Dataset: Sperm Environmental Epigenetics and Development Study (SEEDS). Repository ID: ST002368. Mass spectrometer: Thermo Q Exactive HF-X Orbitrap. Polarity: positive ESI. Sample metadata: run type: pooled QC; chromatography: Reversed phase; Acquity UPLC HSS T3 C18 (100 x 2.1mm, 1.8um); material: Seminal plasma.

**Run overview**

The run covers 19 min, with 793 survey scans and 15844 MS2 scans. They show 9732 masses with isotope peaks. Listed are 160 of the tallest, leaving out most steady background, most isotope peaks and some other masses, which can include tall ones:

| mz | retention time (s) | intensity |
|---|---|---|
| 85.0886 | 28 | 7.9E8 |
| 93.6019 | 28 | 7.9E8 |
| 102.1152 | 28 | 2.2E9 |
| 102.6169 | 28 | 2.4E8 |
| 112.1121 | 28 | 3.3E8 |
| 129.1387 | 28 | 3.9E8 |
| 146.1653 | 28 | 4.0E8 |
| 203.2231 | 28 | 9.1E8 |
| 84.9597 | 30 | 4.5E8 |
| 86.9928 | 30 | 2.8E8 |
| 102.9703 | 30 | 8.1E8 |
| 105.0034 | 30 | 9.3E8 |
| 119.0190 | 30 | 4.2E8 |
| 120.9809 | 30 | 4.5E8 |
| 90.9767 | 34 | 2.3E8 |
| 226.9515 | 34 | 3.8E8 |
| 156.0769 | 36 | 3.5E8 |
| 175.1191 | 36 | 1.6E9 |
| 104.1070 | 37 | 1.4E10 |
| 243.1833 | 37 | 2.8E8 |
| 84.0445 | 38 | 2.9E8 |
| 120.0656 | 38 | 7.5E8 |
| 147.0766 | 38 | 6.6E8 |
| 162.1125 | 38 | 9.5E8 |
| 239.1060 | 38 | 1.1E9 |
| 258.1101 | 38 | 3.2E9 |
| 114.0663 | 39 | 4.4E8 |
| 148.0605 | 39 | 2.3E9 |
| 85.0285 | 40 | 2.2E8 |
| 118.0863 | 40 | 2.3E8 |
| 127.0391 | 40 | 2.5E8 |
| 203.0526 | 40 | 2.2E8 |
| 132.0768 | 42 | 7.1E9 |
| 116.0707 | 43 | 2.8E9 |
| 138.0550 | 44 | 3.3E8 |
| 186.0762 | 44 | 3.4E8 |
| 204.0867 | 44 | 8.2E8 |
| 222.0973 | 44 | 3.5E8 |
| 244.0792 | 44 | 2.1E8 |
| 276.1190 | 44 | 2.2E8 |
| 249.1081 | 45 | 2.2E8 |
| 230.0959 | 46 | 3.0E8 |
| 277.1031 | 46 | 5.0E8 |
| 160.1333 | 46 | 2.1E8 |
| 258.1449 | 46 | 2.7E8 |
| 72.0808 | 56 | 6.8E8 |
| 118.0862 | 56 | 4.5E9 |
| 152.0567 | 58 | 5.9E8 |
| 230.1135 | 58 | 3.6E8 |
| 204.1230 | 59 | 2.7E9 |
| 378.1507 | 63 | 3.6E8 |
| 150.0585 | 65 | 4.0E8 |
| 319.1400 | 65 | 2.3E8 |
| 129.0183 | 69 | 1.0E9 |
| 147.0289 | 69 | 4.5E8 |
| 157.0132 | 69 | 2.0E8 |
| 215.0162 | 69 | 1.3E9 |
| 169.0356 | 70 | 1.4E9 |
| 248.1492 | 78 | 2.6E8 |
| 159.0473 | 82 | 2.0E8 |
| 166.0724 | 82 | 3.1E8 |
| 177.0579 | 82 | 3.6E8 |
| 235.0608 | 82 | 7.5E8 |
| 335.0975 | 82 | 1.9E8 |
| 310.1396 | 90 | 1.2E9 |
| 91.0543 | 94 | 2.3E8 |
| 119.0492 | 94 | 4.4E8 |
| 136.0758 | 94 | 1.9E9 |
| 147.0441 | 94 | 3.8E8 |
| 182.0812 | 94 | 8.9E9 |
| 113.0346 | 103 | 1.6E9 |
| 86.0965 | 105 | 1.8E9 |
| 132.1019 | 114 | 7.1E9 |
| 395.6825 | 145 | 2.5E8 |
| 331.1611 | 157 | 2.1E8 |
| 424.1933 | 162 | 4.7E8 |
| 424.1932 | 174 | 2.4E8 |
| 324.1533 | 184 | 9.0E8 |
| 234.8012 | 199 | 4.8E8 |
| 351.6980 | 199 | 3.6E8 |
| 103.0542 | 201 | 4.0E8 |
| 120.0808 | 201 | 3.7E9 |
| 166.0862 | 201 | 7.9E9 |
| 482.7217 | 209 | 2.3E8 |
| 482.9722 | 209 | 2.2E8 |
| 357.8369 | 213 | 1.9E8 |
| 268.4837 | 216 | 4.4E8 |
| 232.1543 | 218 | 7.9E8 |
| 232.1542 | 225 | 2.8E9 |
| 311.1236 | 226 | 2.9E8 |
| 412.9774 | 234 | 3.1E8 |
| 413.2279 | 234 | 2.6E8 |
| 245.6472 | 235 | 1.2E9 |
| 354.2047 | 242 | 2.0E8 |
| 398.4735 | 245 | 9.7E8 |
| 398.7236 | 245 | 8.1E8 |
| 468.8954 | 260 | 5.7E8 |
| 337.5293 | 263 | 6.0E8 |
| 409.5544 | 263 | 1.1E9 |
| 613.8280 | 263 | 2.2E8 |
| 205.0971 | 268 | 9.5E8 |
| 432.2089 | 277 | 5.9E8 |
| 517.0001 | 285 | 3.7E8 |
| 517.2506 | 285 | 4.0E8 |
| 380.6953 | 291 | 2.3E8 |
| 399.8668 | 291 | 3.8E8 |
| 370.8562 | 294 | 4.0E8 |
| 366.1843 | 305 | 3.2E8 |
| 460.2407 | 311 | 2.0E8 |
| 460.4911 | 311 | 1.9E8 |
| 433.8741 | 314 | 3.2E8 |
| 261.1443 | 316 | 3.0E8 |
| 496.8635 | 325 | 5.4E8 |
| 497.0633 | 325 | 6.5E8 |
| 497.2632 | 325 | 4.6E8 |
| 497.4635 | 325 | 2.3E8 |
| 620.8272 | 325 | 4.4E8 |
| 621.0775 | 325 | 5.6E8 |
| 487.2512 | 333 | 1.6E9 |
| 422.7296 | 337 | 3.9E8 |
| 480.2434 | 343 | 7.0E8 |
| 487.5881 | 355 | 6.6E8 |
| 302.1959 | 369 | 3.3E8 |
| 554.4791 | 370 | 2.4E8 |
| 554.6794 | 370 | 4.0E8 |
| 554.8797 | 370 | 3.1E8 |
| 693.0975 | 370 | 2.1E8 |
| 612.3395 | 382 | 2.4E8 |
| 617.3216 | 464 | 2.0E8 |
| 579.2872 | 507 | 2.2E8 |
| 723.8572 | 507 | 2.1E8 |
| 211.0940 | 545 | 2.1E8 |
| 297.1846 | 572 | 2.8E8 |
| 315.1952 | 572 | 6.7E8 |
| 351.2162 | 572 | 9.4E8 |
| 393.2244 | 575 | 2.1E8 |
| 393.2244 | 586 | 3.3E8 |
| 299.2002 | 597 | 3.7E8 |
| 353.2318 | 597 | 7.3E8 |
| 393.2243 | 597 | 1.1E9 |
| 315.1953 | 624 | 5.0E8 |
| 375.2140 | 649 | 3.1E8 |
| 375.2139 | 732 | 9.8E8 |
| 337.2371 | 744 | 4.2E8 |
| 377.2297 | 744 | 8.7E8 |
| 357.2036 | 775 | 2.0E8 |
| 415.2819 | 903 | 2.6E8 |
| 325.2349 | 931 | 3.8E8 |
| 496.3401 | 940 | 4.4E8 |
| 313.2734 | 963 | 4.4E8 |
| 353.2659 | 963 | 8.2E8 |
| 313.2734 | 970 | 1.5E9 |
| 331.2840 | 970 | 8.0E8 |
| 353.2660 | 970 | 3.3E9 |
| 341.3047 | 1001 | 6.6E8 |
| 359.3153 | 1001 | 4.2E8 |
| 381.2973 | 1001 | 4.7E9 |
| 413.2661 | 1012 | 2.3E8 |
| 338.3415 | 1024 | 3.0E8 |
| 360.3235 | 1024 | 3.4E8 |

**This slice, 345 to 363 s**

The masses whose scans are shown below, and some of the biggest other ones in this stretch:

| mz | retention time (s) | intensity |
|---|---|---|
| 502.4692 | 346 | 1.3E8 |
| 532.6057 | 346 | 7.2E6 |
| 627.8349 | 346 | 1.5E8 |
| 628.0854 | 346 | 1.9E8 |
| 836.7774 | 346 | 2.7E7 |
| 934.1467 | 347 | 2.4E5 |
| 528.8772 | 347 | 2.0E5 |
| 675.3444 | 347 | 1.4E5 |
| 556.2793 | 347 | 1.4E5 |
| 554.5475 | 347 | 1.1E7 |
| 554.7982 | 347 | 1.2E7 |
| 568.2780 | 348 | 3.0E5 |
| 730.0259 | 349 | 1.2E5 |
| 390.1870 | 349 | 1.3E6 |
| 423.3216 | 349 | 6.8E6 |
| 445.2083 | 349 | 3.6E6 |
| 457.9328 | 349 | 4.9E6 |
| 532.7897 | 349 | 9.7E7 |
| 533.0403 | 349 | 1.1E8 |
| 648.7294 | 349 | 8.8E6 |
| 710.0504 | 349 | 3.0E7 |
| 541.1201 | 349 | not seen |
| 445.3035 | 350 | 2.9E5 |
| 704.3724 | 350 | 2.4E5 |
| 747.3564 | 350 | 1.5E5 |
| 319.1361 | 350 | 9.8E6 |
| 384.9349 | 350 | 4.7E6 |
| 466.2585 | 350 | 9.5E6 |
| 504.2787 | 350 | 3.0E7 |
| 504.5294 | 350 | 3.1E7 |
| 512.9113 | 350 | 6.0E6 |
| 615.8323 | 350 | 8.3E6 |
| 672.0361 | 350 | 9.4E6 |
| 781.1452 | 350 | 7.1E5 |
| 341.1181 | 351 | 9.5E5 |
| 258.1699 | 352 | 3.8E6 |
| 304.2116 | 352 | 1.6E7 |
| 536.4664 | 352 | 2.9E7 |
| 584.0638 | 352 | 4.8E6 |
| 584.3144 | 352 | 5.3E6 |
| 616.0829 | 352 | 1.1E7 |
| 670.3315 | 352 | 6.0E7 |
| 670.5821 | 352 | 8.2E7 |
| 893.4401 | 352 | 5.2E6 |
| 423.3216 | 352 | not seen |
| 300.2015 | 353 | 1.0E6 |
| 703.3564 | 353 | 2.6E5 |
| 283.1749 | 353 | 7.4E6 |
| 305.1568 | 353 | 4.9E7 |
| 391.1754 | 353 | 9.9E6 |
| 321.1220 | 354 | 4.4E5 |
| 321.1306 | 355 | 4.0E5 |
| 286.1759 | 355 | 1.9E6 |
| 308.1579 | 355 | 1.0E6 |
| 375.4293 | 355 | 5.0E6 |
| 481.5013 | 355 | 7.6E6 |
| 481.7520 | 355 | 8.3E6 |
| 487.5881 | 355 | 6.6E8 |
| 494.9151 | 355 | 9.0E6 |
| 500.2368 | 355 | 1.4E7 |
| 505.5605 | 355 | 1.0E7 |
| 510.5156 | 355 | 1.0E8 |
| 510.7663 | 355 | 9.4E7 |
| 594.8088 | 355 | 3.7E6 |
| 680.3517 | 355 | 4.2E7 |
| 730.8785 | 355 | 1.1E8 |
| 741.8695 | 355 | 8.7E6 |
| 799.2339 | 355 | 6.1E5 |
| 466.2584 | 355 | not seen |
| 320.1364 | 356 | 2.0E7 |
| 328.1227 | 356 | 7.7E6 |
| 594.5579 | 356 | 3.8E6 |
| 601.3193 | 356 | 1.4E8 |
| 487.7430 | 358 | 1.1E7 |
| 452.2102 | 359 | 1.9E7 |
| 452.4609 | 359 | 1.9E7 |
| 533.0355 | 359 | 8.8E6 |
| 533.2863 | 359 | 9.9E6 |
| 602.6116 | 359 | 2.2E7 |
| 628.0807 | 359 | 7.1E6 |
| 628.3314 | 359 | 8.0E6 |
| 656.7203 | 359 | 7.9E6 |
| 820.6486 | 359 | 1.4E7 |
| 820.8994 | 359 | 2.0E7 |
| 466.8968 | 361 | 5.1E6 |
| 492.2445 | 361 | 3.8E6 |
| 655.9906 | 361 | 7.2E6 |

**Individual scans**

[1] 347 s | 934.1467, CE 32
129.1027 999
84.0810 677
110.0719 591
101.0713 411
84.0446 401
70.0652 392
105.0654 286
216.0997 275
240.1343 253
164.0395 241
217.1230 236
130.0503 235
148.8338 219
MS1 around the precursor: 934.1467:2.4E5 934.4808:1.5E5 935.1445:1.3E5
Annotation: Fragments with one fitting formula: 130.0503 C5H8NO3+, 129.1027 C6H13N2O+, 105.0654 C3H9N2O2+, 101.0713 C4H9N2O+, 84.0810 C5H10N+, 84.0446 C4H6NO+, 70.0652 C4H8N+. Formula: undetermined. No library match.

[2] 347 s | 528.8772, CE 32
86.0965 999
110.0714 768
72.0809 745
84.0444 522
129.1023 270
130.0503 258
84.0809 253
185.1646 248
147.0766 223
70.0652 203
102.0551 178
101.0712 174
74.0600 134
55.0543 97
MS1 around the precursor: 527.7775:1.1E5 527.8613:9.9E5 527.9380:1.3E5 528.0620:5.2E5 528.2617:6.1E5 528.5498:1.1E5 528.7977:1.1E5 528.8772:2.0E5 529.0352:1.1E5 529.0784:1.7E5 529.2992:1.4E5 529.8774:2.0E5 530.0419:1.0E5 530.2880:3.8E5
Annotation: Fragments with one fitting formula: 147.0766 C5H11N2O3+, 130.0503 C5H8NO3+, 129.1023 C6H13N2O+, 110.0714 C5H8N3+, 102.0551 C4H8NO2+, 101.0712 C4H9N2O+, 86.0965 C5H12N+, 84.0809 C5H10N+, 84.0444 C4H6NO+, 74.0600 C3H8NO+, 72.0809 C4H10N+, 70.0652 C4H8N+, 55.0543 C4H7+. Formula: undetermined. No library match. The spectrum may be mixed.

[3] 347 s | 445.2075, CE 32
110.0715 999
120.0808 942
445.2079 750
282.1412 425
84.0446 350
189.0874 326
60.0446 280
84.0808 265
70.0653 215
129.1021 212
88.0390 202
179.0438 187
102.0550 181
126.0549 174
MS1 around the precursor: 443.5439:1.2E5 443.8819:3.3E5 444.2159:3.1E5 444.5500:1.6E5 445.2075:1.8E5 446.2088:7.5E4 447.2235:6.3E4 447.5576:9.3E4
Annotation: Best ion formula, uncertain: C20H30N4NaO6+. Another ion of the same compound would help confirm this.
Fragment ions: m/z 60.0446 C2H6NO+; m/z 70.0653 C4H8N+; m/z 84.0446 C4H6NO+; m/z 84.0808 C5H10N+; m/z 88.0390 C3H6NO2+; m/z 102.0550 C4H8NO2+; m/z 110.0715 C5H8N3+; m/z 120.0808 C8H10N+; m/z 126.0549 C6H8NO2+; m/z 129.1021 C6H13N2O+; m/z 179.0438 C6H8N2NaO3+; m/z 189.0874 C7H13N2O4+; m/z 445.2079 C20H30N4NaO6+ (precursor)

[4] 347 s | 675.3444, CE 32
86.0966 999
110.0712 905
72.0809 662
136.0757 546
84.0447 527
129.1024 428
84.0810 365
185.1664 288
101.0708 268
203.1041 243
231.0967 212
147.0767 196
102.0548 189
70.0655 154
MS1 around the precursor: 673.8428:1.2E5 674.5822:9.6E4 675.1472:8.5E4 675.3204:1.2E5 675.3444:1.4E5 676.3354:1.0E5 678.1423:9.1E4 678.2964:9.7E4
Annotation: Fragments with one fitting formula: 147.0767 C5H11N2O3+, 136.0757 C8H10NO+, 129.1024 C6H13N2O+, 110.0712 C5H8N3+, 102.0548 C4H8NO2+, 101.0708 C4H9N2O+, 86.0966 C5H12N+, 84.0810 C5H10N+, 84.0447 C4H6NO+, 72.0809 C4H10N+, 70.0655 C4H8N+. Formula: undetermined. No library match. The spectrum may be mixed.

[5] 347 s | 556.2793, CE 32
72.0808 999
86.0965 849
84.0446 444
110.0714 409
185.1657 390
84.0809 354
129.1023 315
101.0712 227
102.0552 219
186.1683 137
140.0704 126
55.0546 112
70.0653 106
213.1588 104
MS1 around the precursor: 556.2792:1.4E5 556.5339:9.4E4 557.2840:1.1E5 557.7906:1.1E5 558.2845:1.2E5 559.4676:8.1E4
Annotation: Fragments with one fitting formula: 140.0704 C7H10NO2+, 129.1023 C6H13N2O+, 110.0714 C5H8N3+, 102.0552 C4H8NO2+, 101.0712 C4H9N2O+, 86.0965 C5H12N+, 84.0809 C5H10N+, 84.0446 C4H6NO+, 72.0808 C4H10N+, 70.0653 C4H8N+, 55.0546 C4H7+. Formula: undetermined. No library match.

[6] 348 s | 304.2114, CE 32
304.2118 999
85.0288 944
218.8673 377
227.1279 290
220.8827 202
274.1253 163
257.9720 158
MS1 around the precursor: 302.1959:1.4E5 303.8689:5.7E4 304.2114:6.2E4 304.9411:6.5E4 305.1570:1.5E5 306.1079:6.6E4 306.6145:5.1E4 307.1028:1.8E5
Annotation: The ion is C15H30NO5+. Class: Fatty Acyls. This scan alone may not settle the call. The spectrum may be mixed.
Fragment ions: m/z 85.0288 C4H5O2+; m/z 227.1279 C12H19O4+; m/z 304.2118 C15H30NO5+ (precursor)

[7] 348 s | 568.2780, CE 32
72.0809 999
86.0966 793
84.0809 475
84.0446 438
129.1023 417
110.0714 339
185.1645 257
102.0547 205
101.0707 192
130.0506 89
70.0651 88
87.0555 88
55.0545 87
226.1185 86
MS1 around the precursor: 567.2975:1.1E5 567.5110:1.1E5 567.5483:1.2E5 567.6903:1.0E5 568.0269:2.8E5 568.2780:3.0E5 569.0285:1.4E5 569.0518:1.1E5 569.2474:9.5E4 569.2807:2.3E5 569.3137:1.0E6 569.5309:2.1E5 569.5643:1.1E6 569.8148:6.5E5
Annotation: Fragments with one fitting formula: 129.1023 C6H13N2O+, 110.0714 C5H8N3+, 102.0547 C4H8NO2+, 101.0707 C4H9N2O+, 87.0555 C3H7N2O+, 86.0966 C5H12N+, 84.0809 C5H10N+, 84.0446 C4H6NO+, 72.0809 C4H10N+, 70.0651 C4H8N+, 55.0545 C4H7+. Formula: undetermined. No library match. The spectrum may be mixed.

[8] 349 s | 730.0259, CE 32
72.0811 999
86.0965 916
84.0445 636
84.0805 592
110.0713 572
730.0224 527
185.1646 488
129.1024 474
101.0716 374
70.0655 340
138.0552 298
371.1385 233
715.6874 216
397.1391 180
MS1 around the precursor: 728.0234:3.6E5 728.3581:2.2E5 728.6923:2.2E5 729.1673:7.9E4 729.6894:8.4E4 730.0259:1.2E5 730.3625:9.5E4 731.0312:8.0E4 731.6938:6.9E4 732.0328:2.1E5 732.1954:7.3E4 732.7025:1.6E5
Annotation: Fragments with one fitting formula: 138.0552 C7H8NO2+, 129.1024 C6H13N2O+, 110.0713 C5H8N3+, 101.0716 C4H9N2O+, 86.0965 C5H12N+, 84.0805 C5H10N+, 84.0445 C4H6NO+, 72.0811 C4H10N+, 70.0655 C4H8N+. Formula: undetermined. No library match. The spectrum may be mixed.

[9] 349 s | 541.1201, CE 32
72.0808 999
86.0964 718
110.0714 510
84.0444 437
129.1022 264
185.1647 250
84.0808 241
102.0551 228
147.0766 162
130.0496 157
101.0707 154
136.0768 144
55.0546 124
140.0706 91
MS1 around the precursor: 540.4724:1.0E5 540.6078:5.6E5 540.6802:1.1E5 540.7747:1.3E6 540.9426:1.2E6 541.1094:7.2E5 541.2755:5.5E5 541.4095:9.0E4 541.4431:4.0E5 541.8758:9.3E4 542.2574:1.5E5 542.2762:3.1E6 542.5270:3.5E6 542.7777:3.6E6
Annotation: Fragments with one fitting formula: 147.0766 C5H11N2O3+, 140.0706 C7H10NO2+, 130.0496 C5H8NO3+, 129.1022 C6H13N2O+, 110.0714 C5H8N3+, 102.0551 C4H8NO2+, 101.0707 C4H9N2O+, 86.0964 C5H12N+, 84.0808 C5H10N+, 84.0444 C4H6NO+, 72.0808 C4H10N+, 55.0546 C4H7+. Formula: undetermined. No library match.

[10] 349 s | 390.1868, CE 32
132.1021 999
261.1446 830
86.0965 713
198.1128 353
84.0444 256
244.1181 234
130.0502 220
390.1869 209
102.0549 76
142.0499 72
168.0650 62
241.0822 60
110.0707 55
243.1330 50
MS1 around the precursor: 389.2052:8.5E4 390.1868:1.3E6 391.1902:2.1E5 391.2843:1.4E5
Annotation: C16H28N3O8+; most likely C16H27N3O8 as [M+H]+. No structure assigned. Class: Carboxylic acids and derivatives.
Fragment ions: m/z 84.0444 C4H6NO+; m/z 86.0965 C5H12N+; m/z 102.0549 C4H8NO2+; m/z 110.0707 C5H8N3+; m/z 130.0502 C5H8NO3+; m/z 132.1021 C6H14NO2+; m/z 142.0499 C6H8NO3+; m/z 168.0650 C8H10NO3+; m/z 198.1128 C10H16NO3+; m/z 241.0822 C10H13N2O5+; m/z 244.1181 C11H18NO5+; m/z 261.1446 C11H21N2O5+; m/z 390.1869 C16H28N3O8+ (precursor)
Candidates for C16H27N3O8 [M+H]+, with the chance of each: 0.19 CC(C)CC(NC(=O)CCC(NC(=O)CCC(N)C(=O)O)C(=O)O)C(=O)O (in silico); 0.81 not listed

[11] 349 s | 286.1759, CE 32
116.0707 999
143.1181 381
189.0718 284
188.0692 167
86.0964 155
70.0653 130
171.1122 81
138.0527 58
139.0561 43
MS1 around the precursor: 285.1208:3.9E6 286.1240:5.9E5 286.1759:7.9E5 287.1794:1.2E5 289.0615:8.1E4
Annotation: C13H24N3O4+; most likely C13H23N3O4 as [M+H]+. No structure assigned. Class: Carboxylic acids and derivatives.
Fragment ions: m/z 70.0653 C4H8N+; m/z 86.0964 C5H12N+; m/z 116.0707 C5H10NO2+; m/z 143.1181 C7H15N2O+; m/z 171.1122 C8H15N2O2+
Candidates for C13H23N3O4 [M+H]+, with the chance of each: 0.07 Gly-Ile-Pro, CCC(C)C(NC(=O)CN)C(=O)N1CCCC1C(=O)O; 0.06 Gly-Leu-Pro, CC(C)CC(NC(=O)CN)C(=O)N1CCCC1C(=O)O; 0.05 CC(C)CC(N)C(=O)NCC(=O)N1CCCC1C(=O)O; 0.82 not listed

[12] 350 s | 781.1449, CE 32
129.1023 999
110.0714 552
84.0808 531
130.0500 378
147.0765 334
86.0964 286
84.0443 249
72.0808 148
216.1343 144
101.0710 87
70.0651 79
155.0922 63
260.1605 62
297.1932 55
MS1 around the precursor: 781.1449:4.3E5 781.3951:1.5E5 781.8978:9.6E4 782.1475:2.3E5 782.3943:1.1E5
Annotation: Fragments with one fitting formula: 147.0765 C5H11N2O3+, 130.0500 C5H8NO3+, 129.1023 C6H13N2O+, 110.0714 C5H8N3+, 101.0710 C4H9N2O+, 86.0964 C5H12N+, 84.0808 C5H10N+, 84.0443 C4H6NO+, 72.0808 C4H10N+, 70.0651 C4H8N+. Formula: undetermined. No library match.

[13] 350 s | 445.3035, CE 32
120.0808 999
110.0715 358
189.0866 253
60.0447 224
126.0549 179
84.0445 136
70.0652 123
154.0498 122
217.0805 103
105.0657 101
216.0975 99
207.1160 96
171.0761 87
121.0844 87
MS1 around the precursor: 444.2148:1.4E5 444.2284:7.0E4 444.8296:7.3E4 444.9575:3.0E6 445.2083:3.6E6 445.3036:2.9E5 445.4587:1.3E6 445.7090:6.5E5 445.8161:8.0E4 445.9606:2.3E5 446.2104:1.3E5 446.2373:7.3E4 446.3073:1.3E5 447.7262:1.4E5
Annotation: The ion is C24H42N2NaO4+. Another ion of the same compound would help confirm this.
Fragment ions: m/z 60.0447 C2H6NO+; m/z 70.0652 C4H8N+; m/z 84.0445 C4H6NO+; m/z 105.0657 C3H9N2O2+; m/z 120.0808 C8H10N+; m/z 126.0549 C6H8NO2+; m/z 154.0498 C7H8NO3+; m/z 171.0761 C7H11N2O3+; m/z 189.0866 C7H13N2O4+

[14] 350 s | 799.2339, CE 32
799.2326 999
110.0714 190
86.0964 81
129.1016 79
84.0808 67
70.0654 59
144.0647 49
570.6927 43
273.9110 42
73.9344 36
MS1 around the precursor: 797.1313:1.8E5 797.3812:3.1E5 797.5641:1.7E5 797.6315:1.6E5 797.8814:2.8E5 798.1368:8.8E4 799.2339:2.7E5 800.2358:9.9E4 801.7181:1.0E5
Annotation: Fragments with one fitting formula: 110.0714 C5H8N3+, 86.0964 C5H12N+, 84.0808 C5H10N+, 70.0654 C4H8N+. Formula: undetermined. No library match.

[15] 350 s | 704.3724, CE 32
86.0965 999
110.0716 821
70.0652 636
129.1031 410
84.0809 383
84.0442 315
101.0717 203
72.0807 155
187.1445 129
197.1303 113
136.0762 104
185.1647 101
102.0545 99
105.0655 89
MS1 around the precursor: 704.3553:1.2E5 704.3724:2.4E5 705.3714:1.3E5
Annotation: Formula C41H46FN7O3 ([M+H]+), rings plus double bonds: 22. No structure assigned.
Fragment ions: m/z 70.0652 C4H8N+; m/z 72.0807 C4H10N+; m/z 84.0442 C4H6NO+; m/z 84.0809 C5H10N+; m/z 86.0965 C5H12N+; m/z 101.0717 C4H9N2O+; m/z 102.0545 C4H8NO2+; m/z 105.0655 C3H9N2O2+; m/z 129.1031 C6H13N2O+; m/z 185.1647 C10H21N2O+; m/z 187.1445 C9H19N2O2+; m/z 197.1303 C7H18FN2O3+

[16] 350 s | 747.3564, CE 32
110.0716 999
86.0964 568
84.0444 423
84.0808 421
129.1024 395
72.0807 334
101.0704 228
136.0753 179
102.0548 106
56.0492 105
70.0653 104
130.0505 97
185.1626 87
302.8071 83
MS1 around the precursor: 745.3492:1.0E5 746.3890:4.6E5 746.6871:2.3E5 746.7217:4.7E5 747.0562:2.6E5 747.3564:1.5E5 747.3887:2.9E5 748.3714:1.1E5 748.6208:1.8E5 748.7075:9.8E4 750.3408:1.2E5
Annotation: Fragments with one fitting formula: 130.0505 C5H8NO3+, 129.1024 C6H13N2O+, 110.0716 C5H8N3+, 102.0548 C4H8NO2+, 86.0964 C5H12N+, 84.0808 C5H10N+, 84.0444 C4H6NO+, 72.0807 C4H10N+, 70.0653 C4H8N+, 56.0492 C3H6N+. Formula: undetermined. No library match. The spectrum may be mixed.

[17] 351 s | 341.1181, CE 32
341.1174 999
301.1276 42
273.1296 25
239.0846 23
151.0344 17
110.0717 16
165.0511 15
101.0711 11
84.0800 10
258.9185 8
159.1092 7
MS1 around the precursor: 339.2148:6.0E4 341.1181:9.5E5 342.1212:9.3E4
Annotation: Fragments with one fitting formula: 110.0717 C5H8N3+, 101.0711 C4H9N2O+. Formula: undetermined. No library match.

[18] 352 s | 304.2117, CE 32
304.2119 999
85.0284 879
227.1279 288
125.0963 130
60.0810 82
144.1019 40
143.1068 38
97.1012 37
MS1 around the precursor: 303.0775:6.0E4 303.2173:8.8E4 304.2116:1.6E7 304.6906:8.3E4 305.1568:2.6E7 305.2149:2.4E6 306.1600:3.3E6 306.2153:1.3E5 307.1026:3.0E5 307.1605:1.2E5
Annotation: acylcarnitine; CAR 8:0;O; C15H29NO5; [M+H]+.
Fragment ions: m/z 60.0810 C3H10N+; m/z 85.0284 C4H5O2+; m/z 97.1012 C7H13+; m/z 125.0963 C8H13O+; m/z 143.1068 C8H15O2+; m/z 144.1019 C7H14NO2+; m/z 227.1279 C12H19O4+; m/z 304.2119 C15H30NO5+ (precursor)

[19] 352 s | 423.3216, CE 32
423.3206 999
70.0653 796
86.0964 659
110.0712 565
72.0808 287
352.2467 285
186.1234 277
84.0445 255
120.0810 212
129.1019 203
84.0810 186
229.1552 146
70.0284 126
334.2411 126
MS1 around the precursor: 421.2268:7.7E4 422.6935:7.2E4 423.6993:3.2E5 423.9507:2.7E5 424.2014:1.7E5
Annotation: The ion is C24H43N2O4+. This scan alone may not settle the call.
Fragment ions: m/z 70.0284 C3H4NO+; m/z 70.0653 C4H8N+; m/z 72.0808 C4H10N+; m/z 84.0445 C4H6NO+; m/z 84.0810 C5H10N+; m/z 86.0964 C5H12N+; m/z 120.0810 C8H10N+; m/z 129.1019 C6H13N2O+; m/z 229.1552 C11H21N2O3+; m/z 423.3206 C24H43N2O4+ (precursor)

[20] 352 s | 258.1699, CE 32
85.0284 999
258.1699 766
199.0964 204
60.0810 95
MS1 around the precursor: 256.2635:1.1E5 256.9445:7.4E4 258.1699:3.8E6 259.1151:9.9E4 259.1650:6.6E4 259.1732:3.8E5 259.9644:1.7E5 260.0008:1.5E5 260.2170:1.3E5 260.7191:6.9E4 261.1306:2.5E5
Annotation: Level 3: CAR 6:1 | C13H23NO4 | [M+H]+.
Fragment ions: m/z 60.0810 C3H10N+; m/z 85.0284 C4H5O2+; m/z 199.0964 C10H15O4+ loss of C3H9N; m/z 258.1699 C13H24NO4+ (precursor)

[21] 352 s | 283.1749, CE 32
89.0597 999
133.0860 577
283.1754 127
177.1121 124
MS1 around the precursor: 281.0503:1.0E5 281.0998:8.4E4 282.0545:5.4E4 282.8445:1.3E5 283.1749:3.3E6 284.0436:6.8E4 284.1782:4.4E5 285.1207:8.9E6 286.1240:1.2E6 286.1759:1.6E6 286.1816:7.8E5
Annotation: [M+H]+, C12H26O7, C(CO)OCCOCCOCCOCCOCCO, Hexaethylene glycol [level 2]. Belongs to Organic oxygen compounds > Organooxygen compounds.
Fragment ions: m/z 89.0597 C4H9O2+ from *CCOCCO; m/z 133.0860 C6H13O3+ from *CCOCCOCCO; m/z 177.1121 C8H17O4+ from *CCOCCOCCOCCO; m/z 283.1754 C12H27O7+ (precursor)

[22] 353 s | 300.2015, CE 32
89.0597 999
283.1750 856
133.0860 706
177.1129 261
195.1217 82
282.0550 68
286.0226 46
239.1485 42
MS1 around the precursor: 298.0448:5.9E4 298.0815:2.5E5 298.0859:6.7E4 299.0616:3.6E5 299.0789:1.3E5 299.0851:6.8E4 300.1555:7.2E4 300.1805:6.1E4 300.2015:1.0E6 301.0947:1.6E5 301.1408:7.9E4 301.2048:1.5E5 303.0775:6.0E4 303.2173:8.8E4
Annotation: C12H26O7, seen as [M+NH4]+; assigned to Hexaethylene glycol, OCCOCCOCCOCCOCCOCCO. Class: Organooxygen compounds.
Fragment ions: m/z 89.0597 C4H9O2+ from *CCOCCO; m/z 133.0860 C6H13O3+ from *CCOCCOCCO; m/z 239.1485 C10H23O6+ from *OCCOCCOCCOCCOCCO; m/z 283.1750 C12H27O7+ loss of NH3
Candidates for C12H26O7 [M+NH4]+, with the chance of each: 0.94 Hexaethylene glycol, OCCOCCOCCOCCOCCOCCO; 0.06 not listed

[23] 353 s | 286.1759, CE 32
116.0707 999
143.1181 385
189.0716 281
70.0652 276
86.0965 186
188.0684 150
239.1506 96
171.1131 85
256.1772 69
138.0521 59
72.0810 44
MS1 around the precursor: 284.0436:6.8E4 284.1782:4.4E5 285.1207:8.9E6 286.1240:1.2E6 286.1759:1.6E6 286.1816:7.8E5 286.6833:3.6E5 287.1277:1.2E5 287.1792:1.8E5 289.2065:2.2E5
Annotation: C13H24N3O4+; most likely C13H23N3O4 as [M+H]+. No structure assigned. Class: Carboxylic acids and derivatives.
Fragment ions: m/z 70.0652 C4H8N+; m/z 72.0810 C4H10N+; m/z 86.0965 C5H12N+; m/z 116.0707 C5H10NO2+; m/z 143.1181 C7H15N2O+; m/z 171.1131 C8H15N2O2+
Candidates for C13H23N3O4 [M+H]+, with the chance of each: 0.51 Ala-Val-Pro, CC(N)C(=O)NC(C(=O)N1CCCC1C(=O)O)C(C)C; 0.04 Val-Ala-Pro, CC(NC(=O)C(N)C(C)C)C(=O)N1CCCC1C(=O)O; 0.04 CC(C)CC(N)C(=O)NCC(=O)N1CCCC1C(=O)O; 0.41 not listed

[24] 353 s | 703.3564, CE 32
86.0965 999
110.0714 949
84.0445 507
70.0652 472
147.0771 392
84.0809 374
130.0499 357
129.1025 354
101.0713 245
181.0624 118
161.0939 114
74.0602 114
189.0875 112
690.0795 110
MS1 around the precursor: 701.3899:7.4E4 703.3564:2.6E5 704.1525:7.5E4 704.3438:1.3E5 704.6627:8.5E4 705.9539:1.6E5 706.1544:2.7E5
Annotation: Fragments with one fitting formula: 147.0771 C5H11N2O3+, 130.0499 C5H8NO3+, 129.1025 C6H13N2O+, 110.0714 C5H8N3+, 101.0713 C4H9N2O+, 86.0965 C5H12N+, 84.0809 C5H10N+, 84.0445 C4H6NO+, 74.0602 C3H8NO+, 70.0652 C4H8N+. Formula: undetermined. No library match.

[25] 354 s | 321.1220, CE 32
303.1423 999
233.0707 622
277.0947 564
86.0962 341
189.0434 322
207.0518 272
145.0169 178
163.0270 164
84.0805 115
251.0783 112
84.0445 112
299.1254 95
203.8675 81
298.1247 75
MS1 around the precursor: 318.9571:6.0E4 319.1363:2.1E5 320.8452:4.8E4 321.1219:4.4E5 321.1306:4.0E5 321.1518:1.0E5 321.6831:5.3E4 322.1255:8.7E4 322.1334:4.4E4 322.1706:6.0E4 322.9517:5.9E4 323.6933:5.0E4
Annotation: Fragments with one fitting formula: 86.0962 C5H12N+, 84.0805 C5H10N+, 84.0445 C4H6NO+. Formula: undetermined. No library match. The spectrum may be mixed.

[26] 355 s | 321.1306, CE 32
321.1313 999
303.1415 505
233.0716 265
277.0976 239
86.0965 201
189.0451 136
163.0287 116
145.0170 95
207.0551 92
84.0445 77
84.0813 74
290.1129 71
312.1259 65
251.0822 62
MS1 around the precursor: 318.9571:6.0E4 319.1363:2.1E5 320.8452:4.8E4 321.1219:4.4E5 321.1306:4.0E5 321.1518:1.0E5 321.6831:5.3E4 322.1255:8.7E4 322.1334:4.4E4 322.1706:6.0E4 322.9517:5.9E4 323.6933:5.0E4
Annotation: Fragments with one fitting formula: 86.0965 C5H12N+, 84.0813 C5H10N+, 84.0445 C4H6NO+. Formula: undetermined. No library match. The spectrum may be mixed.

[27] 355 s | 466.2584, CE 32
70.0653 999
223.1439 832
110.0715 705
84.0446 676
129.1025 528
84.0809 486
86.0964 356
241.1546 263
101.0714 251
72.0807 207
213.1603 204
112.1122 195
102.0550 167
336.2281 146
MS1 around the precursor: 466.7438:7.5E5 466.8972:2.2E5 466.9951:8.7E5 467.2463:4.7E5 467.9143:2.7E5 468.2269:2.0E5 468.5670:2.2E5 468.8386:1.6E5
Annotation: Fragments with one fitting formula: 129.1025 C6H13N2O+, 112.1122 C7H14N+, 110.0715 C5H8N3+, 102.0550 C4H8NO2+, 101.0714 C4H9N2O+, 86.0964 C5H12N+, 84.0809 C5H10N+, 84.0446 C4H6NO+, 72.0807 C4H10N+, 70.0653 C4H8N+. Formula: undetermined. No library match.

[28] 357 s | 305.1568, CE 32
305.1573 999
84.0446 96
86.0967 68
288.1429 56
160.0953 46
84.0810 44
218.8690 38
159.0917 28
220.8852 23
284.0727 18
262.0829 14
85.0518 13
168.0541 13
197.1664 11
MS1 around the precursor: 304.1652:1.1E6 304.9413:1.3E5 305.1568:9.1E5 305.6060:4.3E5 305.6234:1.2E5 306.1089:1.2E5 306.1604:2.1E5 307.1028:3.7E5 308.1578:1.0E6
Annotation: Appears at about the same time as scan 21, and the two masses fit one molecule, C12H26O7, as [M+H]+ there and [M+Na]+ here. From this scan alone: Fragments with one fitting formula: 86.0967 C5H12N+, 84.0810 C5H10N+, 84.0446 C4H6NO+. Formula: undetermined. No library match.

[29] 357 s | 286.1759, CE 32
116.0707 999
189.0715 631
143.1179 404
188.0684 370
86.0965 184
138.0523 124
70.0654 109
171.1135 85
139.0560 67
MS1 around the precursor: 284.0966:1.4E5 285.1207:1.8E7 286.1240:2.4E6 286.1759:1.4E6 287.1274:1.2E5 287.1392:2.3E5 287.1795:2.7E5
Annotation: C13H24N3O4+; most likely C13H23N3O4 as [M+H]+. No structure assigned.
Fragment ions: m/z 70.0654 C4H8N+; m/z 86.0965 C5H12N+; m/z 116.0707 C5H10NO2+; m/z 143.1179 C7H15N2O+; m/z 171.1135 C8H15N2O2+
Candidates for C13H23N3O4 [M+H]+, with the chance of each: 0.07 Gly-Ile-Pro, CCC(C)C(NC(=O)CN)C(=O)N1CCCC1C(=O)O; 0.06 Gly-Leu-Pro, CC(C)CC(NC(=O)CN)C(=O)N1CCCC1C(=O)O; 0.05 CC(C)CC(N)C(=O)NCC(=O)N1CCCC1C(=O)O; 0.82 not listed

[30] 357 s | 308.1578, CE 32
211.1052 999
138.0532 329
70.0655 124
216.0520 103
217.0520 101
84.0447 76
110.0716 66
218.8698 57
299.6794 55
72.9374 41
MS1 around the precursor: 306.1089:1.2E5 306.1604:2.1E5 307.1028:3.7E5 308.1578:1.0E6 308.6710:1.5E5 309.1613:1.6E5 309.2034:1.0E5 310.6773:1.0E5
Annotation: Fragments with one fitting formula: 110.0716 C5H8N3+, 84.0447 C4H6NO+, 70.0655 C4H8N+. Formula candidates: C13H23N3NaO4+, score 0.42. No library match.

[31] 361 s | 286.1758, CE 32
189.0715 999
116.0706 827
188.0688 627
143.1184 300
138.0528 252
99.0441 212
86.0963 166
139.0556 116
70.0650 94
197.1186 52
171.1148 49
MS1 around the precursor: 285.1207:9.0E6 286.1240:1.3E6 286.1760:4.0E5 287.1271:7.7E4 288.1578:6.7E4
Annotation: C13H24N3O4+; most likely C13H23N3O4 as [M+H]+. No structure assigned. The spectrum may be mixed.

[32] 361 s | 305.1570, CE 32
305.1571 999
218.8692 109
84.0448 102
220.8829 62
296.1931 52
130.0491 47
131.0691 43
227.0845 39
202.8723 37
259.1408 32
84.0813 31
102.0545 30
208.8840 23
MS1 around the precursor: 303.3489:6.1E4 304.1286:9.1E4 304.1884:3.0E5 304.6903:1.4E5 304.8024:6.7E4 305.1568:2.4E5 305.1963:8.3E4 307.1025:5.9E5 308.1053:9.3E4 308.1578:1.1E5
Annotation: Appears at about the same time as scan 21, and the two masses fit one molecule, C12H26O7, as [M+H]+ there and [M+Na]+ here. Going by this scan only: Fragments with one fitting formula: 102.0545 C4H8NO2+, 84.0813 C5H10N+, 84.0448 C4H6NO+. Formula: undetermined. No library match. The spectrum may be mixed.

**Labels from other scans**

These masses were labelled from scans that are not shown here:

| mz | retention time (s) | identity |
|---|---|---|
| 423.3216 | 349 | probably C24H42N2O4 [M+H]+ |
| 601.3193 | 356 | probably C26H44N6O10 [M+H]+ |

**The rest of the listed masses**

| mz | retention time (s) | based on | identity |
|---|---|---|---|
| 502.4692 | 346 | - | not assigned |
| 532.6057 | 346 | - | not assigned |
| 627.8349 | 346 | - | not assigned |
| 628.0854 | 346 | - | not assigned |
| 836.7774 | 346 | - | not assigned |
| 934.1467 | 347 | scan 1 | not assigned |
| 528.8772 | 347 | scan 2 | not assigned |
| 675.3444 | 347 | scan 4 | not assigned |
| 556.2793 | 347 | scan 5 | not assigned |
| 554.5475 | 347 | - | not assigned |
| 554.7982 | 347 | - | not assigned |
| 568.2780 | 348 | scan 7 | not assigned |
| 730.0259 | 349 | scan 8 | not assigned |
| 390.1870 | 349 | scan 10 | probably C16H27N3O8 [M+H]+ |
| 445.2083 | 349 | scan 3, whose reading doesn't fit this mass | not assigned |
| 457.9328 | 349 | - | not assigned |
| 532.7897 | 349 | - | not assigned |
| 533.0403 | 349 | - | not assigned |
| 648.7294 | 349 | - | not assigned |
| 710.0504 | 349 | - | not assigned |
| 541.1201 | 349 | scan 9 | not assigned |
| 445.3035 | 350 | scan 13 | probably C24H42N2NaO4+ |
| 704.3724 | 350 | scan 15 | probably C41H46FN7O3 [M+H]+ |
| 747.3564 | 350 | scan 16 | not assigned |
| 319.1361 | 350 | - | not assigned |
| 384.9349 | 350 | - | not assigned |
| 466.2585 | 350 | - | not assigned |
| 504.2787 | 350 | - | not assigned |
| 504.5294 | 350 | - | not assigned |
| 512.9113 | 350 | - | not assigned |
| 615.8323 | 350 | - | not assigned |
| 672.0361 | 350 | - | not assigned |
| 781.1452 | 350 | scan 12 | not assigned |
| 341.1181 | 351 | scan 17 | not assigned |
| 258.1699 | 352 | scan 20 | CAR 6:1, C13H23NO4 [M+H]+ |
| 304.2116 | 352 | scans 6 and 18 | CAR 8:0;O, C15H29NO5 [M+H]+ |
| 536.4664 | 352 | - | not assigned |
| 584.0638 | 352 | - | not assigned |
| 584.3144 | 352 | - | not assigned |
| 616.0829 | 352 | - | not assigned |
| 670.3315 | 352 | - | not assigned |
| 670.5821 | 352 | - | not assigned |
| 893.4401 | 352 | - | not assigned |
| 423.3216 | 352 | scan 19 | probably C24H43N2O4+ (not in the survey scan, so doubtful) |
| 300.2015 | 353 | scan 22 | Hexaethylene glycol, C12H26O7 [M+NH4]+, usually a lab contaminant |
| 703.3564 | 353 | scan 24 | not assigned |
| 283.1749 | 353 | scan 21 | putatively Hexaethylene glycol, C12H26O7 [M+H]+, usually a lab contaminant |
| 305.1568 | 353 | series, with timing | probably [M+Na]+ of the molecule that gives 283.1749 (putatively Hexaethylene glycol), usually a lab contaminant |
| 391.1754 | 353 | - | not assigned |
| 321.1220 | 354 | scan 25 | not assigned |
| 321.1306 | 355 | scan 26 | not assigned |
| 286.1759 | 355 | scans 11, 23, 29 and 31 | probably C13H23N3O4 [M+H]+ |
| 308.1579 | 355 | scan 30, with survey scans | probably an isotope peak of 305.1568 |
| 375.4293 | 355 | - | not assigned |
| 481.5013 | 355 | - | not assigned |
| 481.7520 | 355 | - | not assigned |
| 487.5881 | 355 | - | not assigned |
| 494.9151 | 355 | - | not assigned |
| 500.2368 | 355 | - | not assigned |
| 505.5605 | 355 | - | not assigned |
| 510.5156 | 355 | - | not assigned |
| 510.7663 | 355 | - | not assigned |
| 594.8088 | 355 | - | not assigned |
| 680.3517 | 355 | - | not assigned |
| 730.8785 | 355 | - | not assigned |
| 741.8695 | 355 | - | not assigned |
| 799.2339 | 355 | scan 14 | not assigned |
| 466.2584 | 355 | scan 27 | not assigned |
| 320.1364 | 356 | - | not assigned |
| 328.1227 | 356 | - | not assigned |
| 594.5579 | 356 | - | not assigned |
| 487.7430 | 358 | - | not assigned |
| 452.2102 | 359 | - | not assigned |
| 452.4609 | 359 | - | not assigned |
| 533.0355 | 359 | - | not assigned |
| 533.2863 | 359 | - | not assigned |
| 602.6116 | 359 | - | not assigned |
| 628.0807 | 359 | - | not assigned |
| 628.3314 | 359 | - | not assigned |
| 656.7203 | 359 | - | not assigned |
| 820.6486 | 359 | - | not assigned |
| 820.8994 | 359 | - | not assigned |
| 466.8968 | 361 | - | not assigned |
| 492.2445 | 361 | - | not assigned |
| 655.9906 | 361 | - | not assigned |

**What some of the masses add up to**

- At 353 s, 2 masses probably come from one molecule, putatively Hexaethylene glycol (C12H26O7), usually a lab contaminant: 283.1749 [M+H]+ and 305.1568 [M+Na]+.